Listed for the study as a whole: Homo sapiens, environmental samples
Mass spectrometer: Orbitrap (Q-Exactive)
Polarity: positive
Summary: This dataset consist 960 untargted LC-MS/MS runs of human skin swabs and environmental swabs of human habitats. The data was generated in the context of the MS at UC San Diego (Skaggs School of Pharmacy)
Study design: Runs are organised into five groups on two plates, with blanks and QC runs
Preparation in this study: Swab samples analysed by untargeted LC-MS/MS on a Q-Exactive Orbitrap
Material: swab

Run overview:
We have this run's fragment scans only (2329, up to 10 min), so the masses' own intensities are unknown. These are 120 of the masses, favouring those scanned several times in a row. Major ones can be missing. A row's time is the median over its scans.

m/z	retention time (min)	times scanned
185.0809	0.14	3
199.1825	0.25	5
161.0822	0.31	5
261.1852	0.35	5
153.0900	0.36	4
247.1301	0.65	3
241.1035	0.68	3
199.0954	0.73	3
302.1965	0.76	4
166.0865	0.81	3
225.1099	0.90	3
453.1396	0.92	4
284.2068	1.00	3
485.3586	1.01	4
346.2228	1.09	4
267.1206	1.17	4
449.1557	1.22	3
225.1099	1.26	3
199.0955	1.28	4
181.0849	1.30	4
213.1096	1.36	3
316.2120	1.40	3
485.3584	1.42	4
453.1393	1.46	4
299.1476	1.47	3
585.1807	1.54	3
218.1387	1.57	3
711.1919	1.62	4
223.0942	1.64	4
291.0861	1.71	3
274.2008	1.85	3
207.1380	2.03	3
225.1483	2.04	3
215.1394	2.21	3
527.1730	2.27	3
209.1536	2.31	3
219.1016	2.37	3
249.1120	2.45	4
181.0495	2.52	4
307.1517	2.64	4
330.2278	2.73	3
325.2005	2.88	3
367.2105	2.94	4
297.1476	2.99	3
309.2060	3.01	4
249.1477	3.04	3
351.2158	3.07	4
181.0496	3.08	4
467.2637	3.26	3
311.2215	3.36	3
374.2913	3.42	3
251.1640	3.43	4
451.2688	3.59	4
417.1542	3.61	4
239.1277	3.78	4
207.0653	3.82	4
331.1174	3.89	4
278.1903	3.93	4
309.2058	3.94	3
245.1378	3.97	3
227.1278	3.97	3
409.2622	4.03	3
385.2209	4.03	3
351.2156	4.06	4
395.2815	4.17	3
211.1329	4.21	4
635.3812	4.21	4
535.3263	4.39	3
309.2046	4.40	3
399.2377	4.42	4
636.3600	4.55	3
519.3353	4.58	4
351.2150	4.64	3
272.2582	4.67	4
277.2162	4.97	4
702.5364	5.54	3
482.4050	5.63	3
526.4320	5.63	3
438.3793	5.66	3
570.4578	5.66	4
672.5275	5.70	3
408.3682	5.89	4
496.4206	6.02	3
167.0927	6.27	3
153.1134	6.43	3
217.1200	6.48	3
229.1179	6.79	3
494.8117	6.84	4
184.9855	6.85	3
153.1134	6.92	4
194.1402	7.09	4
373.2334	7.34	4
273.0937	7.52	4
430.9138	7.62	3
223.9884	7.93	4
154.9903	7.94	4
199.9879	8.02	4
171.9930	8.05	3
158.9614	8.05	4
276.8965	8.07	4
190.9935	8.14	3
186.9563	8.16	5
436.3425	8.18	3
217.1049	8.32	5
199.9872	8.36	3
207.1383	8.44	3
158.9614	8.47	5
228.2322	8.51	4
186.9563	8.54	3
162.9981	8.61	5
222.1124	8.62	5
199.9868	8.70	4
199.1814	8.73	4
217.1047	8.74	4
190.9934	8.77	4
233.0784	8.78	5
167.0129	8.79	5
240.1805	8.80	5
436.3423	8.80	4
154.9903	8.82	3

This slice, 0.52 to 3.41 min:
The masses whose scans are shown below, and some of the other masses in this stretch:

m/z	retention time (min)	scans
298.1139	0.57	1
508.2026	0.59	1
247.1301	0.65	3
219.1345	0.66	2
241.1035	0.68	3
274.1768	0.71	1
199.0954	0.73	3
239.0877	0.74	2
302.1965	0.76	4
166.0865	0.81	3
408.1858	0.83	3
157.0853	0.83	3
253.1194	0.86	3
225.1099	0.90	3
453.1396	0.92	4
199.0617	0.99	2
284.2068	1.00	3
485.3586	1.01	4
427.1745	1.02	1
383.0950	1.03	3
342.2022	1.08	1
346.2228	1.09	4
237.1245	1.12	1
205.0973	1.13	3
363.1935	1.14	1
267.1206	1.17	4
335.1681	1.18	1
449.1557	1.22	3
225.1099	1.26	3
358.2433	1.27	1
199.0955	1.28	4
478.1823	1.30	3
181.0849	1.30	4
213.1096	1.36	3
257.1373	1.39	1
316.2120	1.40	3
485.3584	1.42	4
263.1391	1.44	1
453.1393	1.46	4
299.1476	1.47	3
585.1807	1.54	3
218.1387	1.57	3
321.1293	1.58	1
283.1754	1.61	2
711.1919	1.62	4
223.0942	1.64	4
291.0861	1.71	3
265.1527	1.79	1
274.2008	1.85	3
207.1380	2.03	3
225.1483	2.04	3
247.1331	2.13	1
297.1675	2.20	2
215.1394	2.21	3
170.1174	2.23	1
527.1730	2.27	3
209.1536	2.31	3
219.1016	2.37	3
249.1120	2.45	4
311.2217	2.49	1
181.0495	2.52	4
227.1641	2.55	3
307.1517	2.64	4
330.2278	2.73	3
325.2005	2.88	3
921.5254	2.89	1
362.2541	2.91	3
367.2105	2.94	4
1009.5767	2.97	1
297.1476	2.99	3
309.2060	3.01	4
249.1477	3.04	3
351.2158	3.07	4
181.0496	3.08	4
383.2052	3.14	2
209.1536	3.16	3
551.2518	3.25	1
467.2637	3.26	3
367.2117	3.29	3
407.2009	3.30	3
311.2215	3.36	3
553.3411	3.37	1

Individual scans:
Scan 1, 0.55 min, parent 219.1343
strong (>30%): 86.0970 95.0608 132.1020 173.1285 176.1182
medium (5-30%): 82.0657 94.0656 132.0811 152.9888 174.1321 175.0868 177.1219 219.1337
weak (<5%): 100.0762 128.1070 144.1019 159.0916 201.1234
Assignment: The ion is C9H19N2O4+.
Peaks: 82.0657 C5H8N+; 86.0970 C5H12N+; 94.0656 C6H8N+; 95.0608 C5H7N2+; 100.0762 C5H10NO+; 128.1070 C7H14NO+ loss of C2H5NO3; 132.1020 C6H14NO2+ loss of C3H5NO2; 144.1019 C7H14NO2+ loss of C2H5NO2; 173.1285 C8H17N2O2+ loss of CH2O2; 219.1337 C9H19N2O4+ (precursor)

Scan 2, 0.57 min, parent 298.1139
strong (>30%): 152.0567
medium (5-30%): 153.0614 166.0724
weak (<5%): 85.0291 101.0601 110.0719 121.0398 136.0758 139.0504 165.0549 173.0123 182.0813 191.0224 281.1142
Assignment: Best ion formula, uncertain: C11H16N5O5+.
Peaks: 152.0567 C5H6N5O+; 166.0724 C6H8N5O+

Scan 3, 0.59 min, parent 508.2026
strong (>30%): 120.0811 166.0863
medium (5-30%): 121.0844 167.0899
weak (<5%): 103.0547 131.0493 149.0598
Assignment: Best ion formula, uncertain: C21H34NO13+. This ion alone may not settle the call.
Peaks: 120.0811 C8H10N+; 166.0863 C9H12NO2+

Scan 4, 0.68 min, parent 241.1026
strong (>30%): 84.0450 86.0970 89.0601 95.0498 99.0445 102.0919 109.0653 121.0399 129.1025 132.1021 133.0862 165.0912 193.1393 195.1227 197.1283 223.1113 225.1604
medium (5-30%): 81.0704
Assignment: Low-mass fragments fit 129.1025 C6H13N2O+, 109.0653 C7H9O+, 102.0919 C5H12NO+, 99.0445 C5H7O2+, 95.0498 C6H7O+, 89.0601 C4H9O2+, 86.0970 C5H12N+, 84.0450 C4H6NO+, 81.0704 C6H9+. Formula: undetermined. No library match.

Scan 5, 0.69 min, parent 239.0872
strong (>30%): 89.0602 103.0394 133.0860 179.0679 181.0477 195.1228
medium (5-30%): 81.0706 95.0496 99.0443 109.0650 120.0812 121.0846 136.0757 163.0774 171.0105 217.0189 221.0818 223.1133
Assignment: Low-mass fragments fit 133.0860 C6H13O3+, 120.0812 C8H10N+, 103.0394 C4H7O3+, 95.0496 C6H7O+, 81.0706 C6H9+. Formula: undetermined. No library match.

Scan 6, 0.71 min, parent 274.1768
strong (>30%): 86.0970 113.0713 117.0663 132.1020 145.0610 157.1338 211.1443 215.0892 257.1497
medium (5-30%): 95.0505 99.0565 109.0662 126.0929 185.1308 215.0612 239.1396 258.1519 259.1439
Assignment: C12H24N3O4+; most likely C12H23N3O4 as [M+H]+. No structure assigned. This scan alone may not settle the call.
Chance of each structure for C12H23N3O4 [M+H]+: Ala-Ala-Ile, CCC(C)C(NC(=O)C(C)NC(=O)C(C)N)C(=O)O: 0.09; Ala-Ala-Leu, CC(C)CC(NC(=O)C(C)NC(=O)C(C)N)C(=O)O: 0.03; none of these: 0.88
Peaks: 86.0970 C5H12N+; 113.0713 C5H9N2O+; 117.0663 C4H9N2O2+; 132.1020 C6H14NO2+; 145.0610 C5H9N2O3+; 157.1338 C8H17N2O+; 211.1443 C11H19N2O2+ loss of CH5NO2; 239.1396 C12H19N2O3+ loss of H2O + NH3; 257.1497 C12H21N2O4+ loss of NH3

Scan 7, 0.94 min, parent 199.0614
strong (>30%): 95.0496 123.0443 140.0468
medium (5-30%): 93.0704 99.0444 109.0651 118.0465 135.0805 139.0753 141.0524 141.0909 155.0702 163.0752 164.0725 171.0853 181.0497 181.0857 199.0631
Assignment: [M+H]+ of C9H10O5; a weak lead is Syringic acid, COc1cc(C(=O)O)cc(OC)c1O or something close to it. Likely class: Benzene and substituted derivatives.
Chance of each structure for C9H10O5 [M+H]+: Syringic acid, COc1cc(C(=O)O)cc(OC)c1O: 0.33; 3-Hydroxy-4,5-dimethoxybenzoic acid, COc1cc(C(=O)O)cc(O)c1OC: 0.16; none of these: 0.51
Peaks: 93.0704 C7H9+; 95.0496 C6H7O+; 99.0444 C5H7O2+; 109.0651 C7H9O+ loss of C2H2O4; 123.0443 C7H7O2+ loss of C2H4O3; 140.0468 C7H8O3+•; 155.0702 C8H11O3+ loss of CO2; 181.0497 C9H9O4+ loss of H2O

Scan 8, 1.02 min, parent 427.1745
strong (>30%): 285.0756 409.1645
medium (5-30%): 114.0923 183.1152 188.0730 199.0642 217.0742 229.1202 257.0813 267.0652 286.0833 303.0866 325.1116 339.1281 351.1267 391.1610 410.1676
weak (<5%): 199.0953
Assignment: Mass differences fit H2O to 409.1645. Low-mass fragments fit 114.0923 C6H12NO+. Formula: undetermined. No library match.

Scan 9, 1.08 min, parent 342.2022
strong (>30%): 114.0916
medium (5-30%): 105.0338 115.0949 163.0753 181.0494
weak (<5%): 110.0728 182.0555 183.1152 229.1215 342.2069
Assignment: Ranked ion formulas (unconfirmed): C16H28N3O5+ 0.54. Top candidate: [M+H]+ of C16H27N3O5. Under C16H28N3O5+: assigned product ions: 181.0494 C9H9O4+, 163.0753 C10H11O2+, 114.0916 C6H12NO+, 105.0338 C7H5O+. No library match.

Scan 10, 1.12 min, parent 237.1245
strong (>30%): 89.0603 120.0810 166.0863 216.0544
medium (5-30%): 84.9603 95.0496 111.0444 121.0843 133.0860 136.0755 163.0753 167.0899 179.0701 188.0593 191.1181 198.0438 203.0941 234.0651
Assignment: C12H17N2O3+; most likely C12H16N2O3 as [M+H]+. No structure assigned. Likely class: Carboxylic acids and derivatives. This scan alone may not settle the call.
Chance of each structure for C12H16N2O3 [M+H]+: 2-[[2-(methylamino)acetyl]amino]-3-phenylpropanoic acid, CNCC(=O)NC(Cc1ccccc1)C(=O)O (in silico): 0.16; beta-Ala-Phe, NCCC(=O)NC(Cc1ccccc1)C(=O)O: 0.03; none of these: 0.81
Peaks: 95.0496 C6H7O+; 111.0444 C6H7O2+; 120.0810 C8H10N+; 136.0755 C8H10NO+; 163.0753 C10H11O2+ loss of C2H6N2O; 166.0863 C9H12NO2+ loss of C3H5NO; 179.0701 C10H11O3+ loss of C2H6N2; 191.1181 C11H15N2O+ loss of CH2O2

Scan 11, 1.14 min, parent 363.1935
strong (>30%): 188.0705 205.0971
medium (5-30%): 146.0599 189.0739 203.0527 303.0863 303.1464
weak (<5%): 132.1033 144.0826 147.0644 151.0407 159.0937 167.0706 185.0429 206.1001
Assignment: Best ion formula, uncertain: C19H27N2O5+.
Peaks: 146.0599 C9H8NO+; 167.0706 C9H11O3+; 188.0705 C11H10NO2+; 205.0971 C11H13N2O2+

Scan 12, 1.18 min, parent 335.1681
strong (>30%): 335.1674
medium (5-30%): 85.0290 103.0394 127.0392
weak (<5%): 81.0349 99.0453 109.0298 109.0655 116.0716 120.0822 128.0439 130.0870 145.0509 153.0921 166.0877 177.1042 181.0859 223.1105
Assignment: Low-mass fragments fit 130.0870 C6H12NO2+, 127.0392 C6H7O3+, 116.0716 C5H10NO2+, 109.0655 C7H9O+, 103.0394 C4H7O3+, 85.0290 C4H5O2+. Formula: undetermined. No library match.

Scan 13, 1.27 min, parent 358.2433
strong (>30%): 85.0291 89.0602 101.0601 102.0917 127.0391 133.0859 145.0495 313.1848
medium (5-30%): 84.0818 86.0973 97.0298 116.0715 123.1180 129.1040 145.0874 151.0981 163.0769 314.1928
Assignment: Best ion formula, uncertain: C15H36NO8+. This scan alone may not settle the call.
Peaks: 85.0291 C4H5O2+; 89.0602 C4H9O2+; 101.0601 C5H9O2+; 127.0391 C6H7O3+; 133.0859 C6H13O3+; 145.0495 C6H9O4+; 313.1848 C13H29O8+ loss of C2H7N

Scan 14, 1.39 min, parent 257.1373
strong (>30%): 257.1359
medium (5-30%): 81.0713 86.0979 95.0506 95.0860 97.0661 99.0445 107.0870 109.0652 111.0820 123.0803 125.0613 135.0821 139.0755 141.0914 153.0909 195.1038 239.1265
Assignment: Mass differences fit H2O to 239.1265. Low-mass fragments fit 141.0914 C8H13O2+, 109.0652 C7H9O+, 99.0445 C5H7O2+, 95.0860 C7H11+. Formula: undetermined. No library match.

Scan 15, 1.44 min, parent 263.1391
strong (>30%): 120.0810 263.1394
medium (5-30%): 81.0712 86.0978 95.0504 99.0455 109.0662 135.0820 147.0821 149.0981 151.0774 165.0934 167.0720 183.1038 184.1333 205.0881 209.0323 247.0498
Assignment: Best ion formula, uncertain: C14H19N2O3+.

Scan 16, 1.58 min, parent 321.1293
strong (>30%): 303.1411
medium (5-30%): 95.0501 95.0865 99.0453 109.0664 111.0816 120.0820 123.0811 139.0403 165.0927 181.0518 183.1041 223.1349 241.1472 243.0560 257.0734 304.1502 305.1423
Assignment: Low-mass fragments fit 95.0501 C6H7O+. Formula: undetermined. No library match.

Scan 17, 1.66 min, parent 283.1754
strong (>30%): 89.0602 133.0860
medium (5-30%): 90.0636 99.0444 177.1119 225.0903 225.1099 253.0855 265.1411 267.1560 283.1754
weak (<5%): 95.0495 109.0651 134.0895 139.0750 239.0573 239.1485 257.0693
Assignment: Likely Hexaethylene glycol, OCCOCCOCCOCCOCCOCCO (C12H26O7, [M+H]+).
Chance of each structure for C12H26O7 [M+H]+: Hexaethylene glycol, OCCOCCOCCOCCOCCOCCO: 0.84; none of these: 0.16
Peaks: 89.0602 C4H9O2+ from *CCOCCO; 95.0495 C6H7O+; 99.0444 C5H7O2+; 109.0651 C7H9O+; 133.0860 C6H13O3+ from *CCOCCOCCO; 139.0750 C8H11O2+; 177.1119 C8H17O4+ from *CCOCCOCCOCCO; 239.1485 C10H23O6+ loss of C2H4O; 283.1754 C12H27O7+ (precursor)

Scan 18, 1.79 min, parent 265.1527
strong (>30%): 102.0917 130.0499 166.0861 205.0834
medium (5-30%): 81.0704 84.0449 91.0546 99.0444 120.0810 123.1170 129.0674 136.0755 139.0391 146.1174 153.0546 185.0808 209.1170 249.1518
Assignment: Low-mass fragments fit 130.0499 C5H8NO3+, 123.1170 C9H15+, 102.0917 C5H12NO+, 99.0444 C5H7O2+, 84.0449 C4H6NO+, 81.0704 C6H9+. Formula: undetermined. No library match.

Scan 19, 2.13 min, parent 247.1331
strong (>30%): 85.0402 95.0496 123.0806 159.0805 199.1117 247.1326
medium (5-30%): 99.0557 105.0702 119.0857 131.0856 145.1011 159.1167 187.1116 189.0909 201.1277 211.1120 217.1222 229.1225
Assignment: The ion is C15H19O3+.
Peaks: 95.0496 C6H7O+; 105.0702 C8H9+; 119.0857 C9H11+; 131.0856 C10H11+; 145.1011 C11H13+; 159.0805 C11H11O+ loss of C4H8O2; 159.1167 C12H15+ loss of C3H4O3; 187.1116 C13H15O+ loss of C2H4O2; 189.0909 C12H13O2+ loss of C3H6O; 199.1117 C14H15O+ loss of CH4O2; 201.1277 C14H17O+ loss of CH2O2; 211.1120 C15H15O+ loss of 2 H2O; 217.1222 C14H17O2+ loss of CH2O; 229.1225 C15H17O2+ loss of H2O; 247.1326 C15H19O3+ (precursor)

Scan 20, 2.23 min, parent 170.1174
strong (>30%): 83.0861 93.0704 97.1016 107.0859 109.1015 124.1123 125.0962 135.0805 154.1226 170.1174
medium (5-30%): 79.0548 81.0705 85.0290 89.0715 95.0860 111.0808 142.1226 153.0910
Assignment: C9H16NO2+; most likely C9H15NO2 as [M+H]+. No structure assigned.
Peaks: 79.0548 C6H7+ loss of C3H9NO2; 81.0705 C6H9+ loss of C3H7NO2; 83.0861 C6H11+ loss of C3H5NO2; 85.0290 C4H5O2+ loss of C5H11N; 93.0704 C7H9+ loss of C2H7NO2; 95.0860 C7H11+ loss of C2H5NO2; 97.1016 C7H13+ loss of C2H3NO2; 107.0859 C8H11+ loss of CH5NO2; 109.1015 C8H13+ loss of CH3NO2; 111.0808 C7H11O+ loss of C2H5NO; 124.1123 C8H14N+ loss of CH2O2; 142.1226 C8H16NO+ loss of CO; 153.0910 C9H13O2+ loss of NH3; 170.1174 C9H16NO2+ (precursor)

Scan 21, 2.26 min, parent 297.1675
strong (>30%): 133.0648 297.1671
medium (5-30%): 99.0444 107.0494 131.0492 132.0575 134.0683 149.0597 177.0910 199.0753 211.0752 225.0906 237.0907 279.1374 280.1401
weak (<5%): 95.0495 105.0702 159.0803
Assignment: Low-mass fragments fit 105.0702 C8H9+, 99.0444 C5H7O2+, 95.0495 C6H7O+. Formula: undetermined. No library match.

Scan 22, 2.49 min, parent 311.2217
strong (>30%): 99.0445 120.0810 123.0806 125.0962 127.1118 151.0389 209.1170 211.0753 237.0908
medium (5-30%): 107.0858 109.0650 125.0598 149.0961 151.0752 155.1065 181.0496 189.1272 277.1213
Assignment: Low-mass fragments fit 125.0598 C7H9O2+, 120.0810 C8H10N+, 109.0650 C7H9O+, 107.0858 C8H11+, 99.0445 C5H7O2+. Formula: undetermined. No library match.

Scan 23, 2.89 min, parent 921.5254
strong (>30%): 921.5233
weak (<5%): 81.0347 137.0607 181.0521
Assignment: Best ion formula, uncertain: C40H82NaO21+. This ion alone may not settle the call.

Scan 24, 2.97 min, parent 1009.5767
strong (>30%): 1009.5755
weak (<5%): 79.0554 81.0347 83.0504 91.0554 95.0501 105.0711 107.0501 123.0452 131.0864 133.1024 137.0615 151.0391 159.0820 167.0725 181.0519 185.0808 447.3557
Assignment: Best ion formula, uncertain: C44H90NaO23+. This ion alone may not settle the call.

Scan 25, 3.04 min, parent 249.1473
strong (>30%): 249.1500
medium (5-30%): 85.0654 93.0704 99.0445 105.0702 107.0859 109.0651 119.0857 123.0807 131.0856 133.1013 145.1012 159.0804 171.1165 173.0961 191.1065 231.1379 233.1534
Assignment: Best ion formula, uncertain: C15H21O3+. This scan alone may not settle the call.
Peaks: 85.0654 C5H9O+; 93.0704 C7H9+; 99.0445 C5H7O2+; 105.0702 C8H9+; 107.0859 C8H11+; 109.0651 C7H9O+; 119.0857 C9H11+; 131.0856 C10H11+; 133.1013 C10H13+; 145.1012 C11H13+; 159.0804 C11H11O+ loss of C4H10O2; 171.1165 C13H15+ loss of C2H6O3; 173.0961 C12H13O+ loss of C3H8O2; 191.1065 C12H15O2+ loss of C3H6O; 231.1379 C15H19O2+ loss of H2O; 249.1500 C15H21O3+ (precursor)

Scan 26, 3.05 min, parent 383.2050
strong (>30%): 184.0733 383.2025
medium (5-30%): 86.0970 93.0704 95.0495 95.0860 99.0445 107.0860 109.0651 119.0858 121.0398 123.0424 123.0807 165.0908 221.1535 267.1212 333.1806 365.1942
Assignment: Mass differences fit C6H10O5 to 221.1535. Low-mass fragments fit 119.0858 C9H11+, 109.0651 C7H9O+, 107.0860 C8H11+, 99.0445 C5H7O2+, 95.0860 C7H11+, 95.0495 C6H7O+, 93.0704 C7H9+, 86.0970 C5H12N+. Ranked ion formulas (unconfirmed): C14H32N4O6P+ 0.18. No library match.

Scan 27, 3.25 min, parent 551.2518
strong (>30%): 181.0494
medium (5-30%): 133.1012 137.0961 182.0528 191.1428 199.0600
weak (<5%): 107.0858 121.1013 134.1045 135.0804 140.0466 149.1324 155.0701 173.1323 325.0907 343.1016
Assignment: C28H39O11+; most likely C28H38O11 as [M+H]+. No structure assigned. This scan alone may not settle the call.
Chance of each structure for C28H38O11 [M+H]+: COc1cc(C(=O)OCC2OC(OC(C)C=CC3C(C)=CC(=O)CC3(C)C)C(O)C(O)C2O)cc(OC)c1O (in silico): 0.16; none of these: 0.84
Peaks: 107.0858 C8H11+; 133.1012 C10H13+; 137.0961 C9H13O+; 181.0494 C9H9O4+; 191.1428 C13H19O+; 199.0600 C9H11O5+; 343.1016 C15H19O9+

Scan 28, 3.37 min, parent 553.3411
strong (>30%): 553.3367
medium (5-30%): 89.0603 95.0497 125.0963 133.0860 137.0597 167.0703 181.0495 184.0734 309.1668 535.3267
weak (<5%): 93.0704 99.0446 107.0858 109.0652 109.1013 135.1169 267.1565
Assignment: Low-mass fragments fit 135.1169 C10H15+, 109.1013 C8H13+, 109.0652 C7H9O+, 107.0858 C8H11+, 99.0446 C5H7O2+, 95.0497 C6H7O+, 93.0704 C7H9+, 89.0603 C4H9O2+. Formula: undetermined. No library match.

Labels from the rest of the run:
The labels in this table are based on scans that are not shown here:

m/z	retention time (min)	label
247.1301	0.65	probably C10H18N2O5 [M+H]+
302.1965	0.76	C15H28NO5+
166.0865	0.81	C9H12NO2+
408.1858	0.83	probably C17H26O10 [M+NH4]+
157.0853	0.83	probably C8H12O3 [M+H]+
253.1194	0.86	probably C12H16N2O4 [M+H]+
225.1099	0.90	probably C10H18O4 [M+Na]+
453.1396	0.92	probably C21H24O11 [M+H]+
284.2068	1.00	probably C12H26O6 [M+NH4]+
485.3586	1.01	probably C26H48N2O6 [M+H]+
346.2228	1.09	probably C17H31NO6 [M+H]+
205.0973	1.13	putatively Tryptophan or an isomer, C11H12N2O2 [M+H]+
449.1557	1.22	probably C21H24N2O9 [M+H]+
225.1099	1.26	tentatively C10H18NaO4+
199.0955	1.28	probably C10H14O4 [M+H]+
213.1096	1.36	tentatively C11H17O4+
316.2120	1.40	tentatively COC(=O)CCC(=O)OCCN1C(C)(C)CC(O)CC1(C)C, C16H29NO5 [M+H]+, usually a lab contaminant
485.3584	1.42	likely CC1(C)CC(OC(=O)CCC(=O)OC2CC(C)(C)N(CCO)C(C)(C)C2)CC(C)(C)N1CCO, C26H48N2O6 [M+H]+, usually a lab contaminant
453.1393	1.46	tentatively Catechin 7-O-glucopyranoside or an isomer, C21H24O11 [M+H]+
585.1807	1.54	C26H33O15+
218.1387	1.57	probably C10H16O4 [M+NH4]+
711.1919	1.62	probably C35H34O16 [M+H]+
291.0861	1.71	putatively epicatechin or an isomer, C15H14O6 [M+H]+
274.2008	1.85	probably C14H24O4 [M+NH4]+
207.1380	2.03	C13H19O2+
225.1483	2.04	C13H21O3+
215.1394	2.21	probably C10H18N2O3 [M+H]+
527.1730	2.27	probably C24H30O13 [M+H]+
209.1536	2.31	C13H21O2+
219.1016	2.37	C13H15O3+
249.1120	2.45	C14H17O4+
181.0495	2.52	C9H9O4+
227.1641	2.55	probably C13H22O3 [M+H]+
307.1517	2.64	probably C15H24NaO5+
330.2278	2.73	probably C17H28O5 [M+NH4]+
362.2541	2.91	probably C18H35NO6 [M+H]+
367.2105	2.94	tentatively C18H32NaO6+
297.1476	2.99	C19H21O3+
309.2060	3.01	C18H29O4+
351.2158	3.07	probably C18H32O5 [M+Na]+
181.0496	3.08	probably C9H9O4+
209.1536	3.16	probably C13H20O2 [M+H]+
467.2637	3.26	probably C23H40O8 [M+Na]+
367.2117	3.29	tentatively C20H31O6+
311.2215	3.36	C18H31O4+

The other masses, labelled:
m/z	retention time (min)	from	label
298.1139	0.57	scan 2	tentatively C11H16N5O5+
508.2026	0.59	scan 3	tentatively C21H34NO13+
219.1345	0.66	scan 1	C9H19N2O4+
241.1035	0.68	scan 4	unlabelled
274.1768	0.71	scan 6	probably C12H23N3O4 [M+H]+
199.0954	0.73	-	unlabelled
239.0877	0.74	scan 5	unlabelled
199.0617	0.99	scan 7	tentatively Syringic acid or an isomer, C9H10O5 [M+H]+
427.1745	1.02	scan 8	unlabelled
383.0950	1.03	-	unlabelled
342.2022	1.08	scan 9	unlabelled
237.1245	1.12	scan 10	probably C12H16N2O3 [M+H]+
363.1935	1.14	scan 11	tentatively C19H27N2O5+
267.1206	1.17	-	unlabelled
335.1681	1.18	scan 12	unlabelled
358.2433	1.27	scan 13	tentatively C15H36NO8+
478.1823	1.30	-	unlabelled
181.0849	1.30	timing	probably [M+H-H2O]+ of the molecule that gives 199.0955 (C10H14O4)
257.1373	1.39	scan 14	unlabelled
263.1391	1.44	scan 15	tentatively C14H19N2O3+
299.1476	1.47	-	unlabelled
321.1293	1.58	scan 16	unlabelled
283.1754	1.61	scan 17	likely Hexaethylene glycol, C12H26O7 [M+H]+, usually a lab contaminant
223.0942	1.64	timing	probably [M+Na]+ of the molecule that gives 218.1387 (C10H16O4)
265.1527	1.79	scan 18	unlabelled
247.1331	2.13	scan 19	C15H19O3+
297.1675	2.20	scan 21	unlabelled
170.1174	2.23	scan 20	probably C9H15NO2 [M+H]+
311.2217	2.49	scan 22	unlabelled
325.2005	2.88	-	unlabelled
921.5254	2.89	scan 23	tentatively C40H82NaO21+
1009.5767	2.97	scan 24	tentatively C44H90NaO23+
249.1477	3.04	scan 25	tentatively C15H21O3+
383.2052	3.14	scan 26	unlabelled
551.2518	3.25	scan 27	probably C28H38O11 [M+H]+
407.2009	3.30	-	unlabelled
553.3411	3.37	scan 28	unlabelled

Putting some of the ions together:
- At 1.28 min, 2 masses probably come from one molecule, C10H14O4: 199.0955 [M+H]+ and 181.0849 [M+H-H2O]+.
- At 1.57 min, 2 masses probably come from one molecule, C10H16O4: 218.1387 [M+NH4]+ and 223.0942 [M+Na]+.